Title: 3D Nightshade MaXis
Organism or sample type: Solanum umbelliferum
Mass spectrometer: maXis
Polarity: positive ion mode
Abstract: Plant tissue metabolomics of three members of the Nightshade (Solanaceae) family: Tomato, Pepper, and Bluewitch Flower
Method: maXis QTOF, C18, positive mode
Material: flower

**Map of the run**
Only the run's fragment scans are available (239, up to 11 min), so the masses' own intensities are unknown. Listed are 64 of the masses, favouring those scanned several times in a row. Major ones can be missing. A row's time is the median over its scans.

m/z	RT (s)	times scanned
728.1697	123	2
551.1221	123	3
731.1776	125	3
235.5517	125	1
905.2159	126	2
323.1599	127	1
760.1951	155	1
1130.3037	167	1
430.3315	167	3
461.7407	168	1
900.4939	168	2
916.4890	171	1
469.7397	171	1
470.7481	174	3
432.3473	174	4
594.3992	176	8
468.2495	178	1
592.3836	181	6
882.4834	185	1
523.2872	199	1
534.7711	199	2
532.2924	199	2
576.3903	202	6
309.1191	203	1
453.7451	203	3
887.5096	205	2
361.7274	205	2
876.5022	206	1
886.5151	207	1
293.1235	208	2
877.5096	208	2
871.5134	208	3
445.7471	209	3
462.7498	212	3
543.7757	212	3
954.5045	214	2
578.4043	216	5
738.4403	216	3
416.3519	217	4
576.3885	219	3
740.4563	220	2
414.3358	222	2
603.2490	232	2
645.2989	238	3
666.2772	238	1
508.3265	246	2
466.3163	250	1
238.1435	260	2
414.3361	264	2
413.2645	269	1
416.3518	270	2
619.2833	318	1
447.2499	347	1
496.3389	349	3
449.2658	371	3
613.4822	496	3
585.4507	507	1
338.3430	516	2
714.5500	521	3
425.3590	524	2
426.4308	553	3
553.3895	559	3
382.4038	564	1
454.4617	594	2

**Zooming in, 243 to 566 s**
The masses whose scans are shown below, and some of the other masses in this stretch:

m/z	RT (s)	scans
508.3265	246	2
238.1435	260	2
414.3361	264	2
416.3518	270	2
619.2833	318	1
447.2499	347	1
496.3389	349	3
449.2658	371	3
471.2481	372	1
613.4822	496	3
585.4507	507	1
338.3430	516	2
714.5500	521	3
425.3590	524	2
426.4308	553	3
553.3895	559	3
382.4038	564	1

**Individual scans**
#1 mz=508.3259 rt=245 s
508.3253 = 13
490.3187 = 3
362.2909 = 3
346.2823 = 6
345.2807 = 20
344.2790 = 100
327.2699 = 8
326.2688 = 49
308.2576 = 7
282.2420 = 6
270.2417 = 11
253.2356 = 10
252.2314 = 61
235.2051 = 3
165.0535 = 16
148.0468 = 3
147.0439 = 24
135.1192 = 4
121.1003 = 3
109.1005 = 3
Tentative composition C28H46NO7+.
Annotated peaks: m/z 508.3253 C28H46NO7+ precursor | m/z 344.2790 C19H38NO4+ loss of C9H8O3 | m/z 326.2688 C19H36NO3+ loss of C9H10O4 | m/z 308.2576 C19H34NO2+ | m/z 282.2420 C17H32NO2+ | m/z 270.2417 C16H32NO2+ | m/z 252.2314 C16H30NO+ | m/z 165.0535 C9H9O3+ | m/z 147.0439 C9H7O2+

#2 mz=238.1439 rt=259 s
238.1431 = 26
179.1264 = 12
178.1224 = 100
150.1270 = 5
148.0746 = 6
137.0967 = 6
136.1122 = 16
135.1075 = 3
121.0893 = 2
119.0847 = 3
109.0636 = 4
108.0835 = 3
C13H20NO3+; most likely C13H19NO3 as [M+H]+. No structure assigned.
Annotated peaks: m/z 238.1431 C13H20NO3+ precursor | m/z 178.1224 C11H16NO+ loss of C2H4O2 | m/z 150.1270 C10H16N+ loss of C3H4O3 | m/z 148.0746 C9H10NO+ loss of C4H10O2 | m/z 137.0967 C9H13O+ loss of C4H7NO2 | m/z 136.1122 C9H14N+ loss of C4H6O3

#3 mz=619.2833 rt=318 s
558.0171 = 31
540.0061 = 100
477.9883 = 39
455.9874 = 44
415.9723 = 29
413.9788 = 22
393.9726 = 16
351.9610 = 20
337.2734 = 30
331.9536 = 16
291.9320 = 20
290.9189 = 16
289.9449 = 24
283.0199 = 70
Tentative composition C27H49NaO12P+. Some main peaks are unassigned, so the spectrum may be mixed.

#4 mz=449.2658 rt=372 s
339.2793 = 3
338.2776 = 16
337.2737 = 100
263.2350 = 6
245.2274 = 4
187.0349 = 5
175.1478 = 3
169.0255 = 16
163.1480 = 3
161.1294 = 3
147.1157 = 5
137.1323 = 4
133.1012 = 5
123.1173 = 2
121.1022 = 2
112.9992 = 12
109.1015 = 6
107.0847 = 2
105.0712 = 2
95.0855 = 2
Tentatively CCCCCC=CCC=CCCCCCCCC(=O)OCC(O)COP(=O)(O)OC or a related isomer (C22H41O7P, [M+H]+). Class: Glycerophospholipids.
Annotated peaks: m/z 337.2737 C21H37O3+ loss of CH5O4P | m/z 263.2350 C18H31O+ loss of C4H11O6P | m/z 169.0255 C4H10O5P+ | m/z 147.1157 C11H15+ | m/z 133.1012 C10H13+ | m/z 112.9992 CH6O4P+ | m/z 109.1015 C8H13+

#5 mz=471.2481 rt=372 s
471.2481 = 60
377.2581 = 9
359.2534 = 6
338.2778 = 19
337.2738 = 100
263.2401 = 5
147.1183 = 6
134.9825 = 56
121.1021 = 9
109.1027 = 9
Comes out with scan 4, and the two masses fit one molecule, C22H41O7P, as [M+H]+ there and [M+Na]+ here. Tentatively CCCCCC=CCC=CCCCCCCCC(=O)OCC(O)COP(=O)(O)OC or a related isomer (C22H41O7P, [M+Na]+). Class: Glycerophospholipids.
Annotated peaks: m/z 471.2481 C22H41NaO7P+ precursor | m/z 359.2534 C21H36NaO3+ loss of CH5O4P | m/z 134.9825 CH5NaO4P+ | m/z 121.1021 C9H13+

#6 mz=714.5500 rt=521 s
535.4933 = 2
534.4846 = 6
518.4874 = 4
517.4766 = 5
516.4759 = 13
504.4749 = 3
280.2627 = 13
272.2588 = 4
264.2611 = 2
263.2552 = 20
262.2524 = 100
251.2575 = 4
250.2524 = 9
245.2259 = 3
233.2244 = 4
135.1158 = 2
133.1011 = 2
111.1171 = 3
A weak lead: HexCer 34:2;O3, C40H75NO9, [M+H]+.
Annotated peaks: m/z 534.4846 C34H64NO3+ loss of C6H12O6 | m/z 516.4759 C34H62NO2+ loss of C6H14O7 | m/z 280.2627 C18H34NO+ | m/z 262.2524 C18H32N+ | m/z 250.2524 C17H32N+

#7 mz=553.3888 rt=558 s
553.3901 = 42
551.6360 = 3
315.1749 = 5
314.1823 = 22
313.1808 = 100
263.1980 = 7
C30H58NaO5S+; most likely C30H58O5S as [M+Na]+. No structure assigned.
Annotated peaks: m/z 553.3901 C30H58NaO5S+ precursor | m/z 263.1980 C15H28NaO2+
Ranked candidates for C30H58O5S [M+Na]+: Didodecyl 3,3'-sulphinylbispropionate, CCCCCCCCCCCCOC(=O)CC[S+]([O-])CCC(=O)OCCCCCCCCCCCC, p=0.37 | something else, p=0.63

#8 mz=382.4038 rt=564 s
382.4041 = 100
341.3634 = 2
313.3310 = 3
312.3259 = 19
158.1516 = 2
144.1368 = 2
[M+H]+ of C25H51NO; probably amylamine-C20:0, CCCCCCCCCCCCCCCCCCCC(=O)NCCCCC or a near isomer.
Annotated peaks: m/z 382.4041 C25H52NO+ precursor | m/z 312.3259 C20H42NO+ loss of C5H10
Ranked candidates for C25H51NO [M+H]+: amylamine-C20:0, CCCCCCCCCCCCCCCCCCCC(=O)NCCCCC, p=0.23 | CCCCCCCCCCCCCCCCCCCC(=O)NCC(C)CC (in silico), p=0.05 | CCCCCCCCCCCCCCCCCCCC(=O)NCCC(C)C (in silico), p=0.03 | something else, p=0.69

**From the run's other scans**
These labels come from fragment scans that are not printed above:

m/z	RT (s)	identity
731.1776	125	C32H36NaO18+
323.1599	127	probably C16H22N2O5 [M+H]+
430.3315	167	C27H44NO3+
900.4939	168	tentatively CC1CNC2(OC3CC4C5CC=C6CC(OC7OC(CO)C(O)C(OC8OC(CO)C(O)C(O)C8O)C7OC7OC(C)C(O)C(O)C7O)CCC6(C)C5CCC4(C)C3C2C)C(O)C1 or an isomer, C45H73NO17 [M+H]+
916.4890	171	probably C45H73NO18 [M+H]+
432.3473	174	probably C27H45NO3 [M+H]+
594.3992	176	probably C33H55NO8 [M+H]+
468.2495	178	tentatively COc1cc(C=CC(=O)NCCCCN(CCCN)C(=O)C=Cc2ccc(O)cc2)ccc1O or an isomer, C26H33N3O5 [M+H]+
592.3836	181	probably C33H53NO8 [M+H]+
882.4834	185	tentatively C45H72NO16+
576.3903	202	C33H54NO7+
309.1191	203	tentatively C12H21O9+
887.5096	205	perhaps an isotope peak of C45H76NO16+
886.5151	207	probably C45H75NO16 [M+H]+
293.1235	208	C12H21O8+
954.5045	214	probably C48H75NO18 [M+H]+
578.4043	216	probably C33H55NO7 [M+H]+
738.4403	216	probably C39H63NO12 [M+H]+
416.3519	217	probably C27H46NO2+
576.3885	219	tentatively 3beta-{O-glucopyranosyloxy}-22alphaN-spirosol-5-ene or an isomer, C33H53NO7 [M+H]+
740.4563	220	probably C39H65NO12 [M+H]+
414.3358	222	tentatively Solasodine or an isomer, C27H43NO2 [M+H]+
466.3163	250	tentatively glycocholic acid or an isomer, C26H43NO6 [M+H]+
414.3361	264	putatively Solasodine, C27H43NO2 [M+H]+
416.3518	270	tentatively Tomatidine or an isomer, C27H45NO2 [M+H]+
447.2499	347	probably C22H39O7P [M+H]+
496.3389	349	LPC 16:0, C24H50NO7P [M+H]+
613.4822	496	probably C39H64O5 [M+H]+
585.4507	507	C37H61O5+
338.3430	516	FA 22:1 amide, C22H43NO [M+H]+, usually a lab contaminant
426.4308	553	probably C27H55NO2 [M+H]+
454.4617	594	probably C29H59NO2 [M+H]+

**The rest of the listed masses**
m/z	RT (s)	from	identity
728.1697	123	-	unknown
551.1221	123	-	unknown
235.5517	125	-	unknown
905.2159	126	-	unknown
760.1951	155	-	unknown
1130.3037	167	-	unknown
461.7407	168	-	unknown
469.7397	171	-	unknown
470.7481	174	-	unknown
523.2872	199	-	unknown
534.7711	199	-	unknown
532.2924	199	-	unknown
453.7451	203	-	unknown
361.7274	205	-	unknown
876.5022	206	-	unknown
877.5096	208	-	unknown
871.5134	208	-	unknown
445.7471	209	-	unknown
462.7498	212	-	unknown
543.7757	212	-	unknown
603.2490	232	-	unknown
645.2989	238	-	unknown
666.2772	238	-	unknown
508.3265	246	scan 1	tentatively C28H46NO7+
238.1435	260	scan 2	probably C13H19NO3 [M+H]+
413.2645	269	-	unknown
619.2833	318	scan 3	tentatively C27H49NaO12P+ (the spectrum may be mixed)
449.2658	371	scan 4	tentatively CCCCCC=CCC=CCCCCCCCC(=O)OCC(O)COP(=O)(O)OC or an isomer, C22H41O7P [M+H]+
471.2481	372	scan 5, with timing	probably [M+Na]+ of the molecule that gives 449.2658 (tentatively CCCCCC=CCC=CCCCCCCCC(=O)OCC(O)COP(=O)(O)OC or an isomer)
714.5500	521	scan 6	tentatively HexCer 34:2;O3, C40H75NO9 [M+H]+
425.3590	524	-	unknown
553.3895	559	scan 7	probably C30H58O5S [M+Na]+
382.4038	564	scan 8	likely amylamine-C20:0 or an isomer, C25H51NO [M+H]+

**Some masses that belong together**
- At 371 s, 2 masses probably come from one molecule, tentatively CCCCCC=CCC=CCCCCCCCC(=O)OCC(O)COP(=O)(O)OC or an isomer (C22H41O7P): 449.2658 [M+H]+ and 471.2481 [M+Na]+.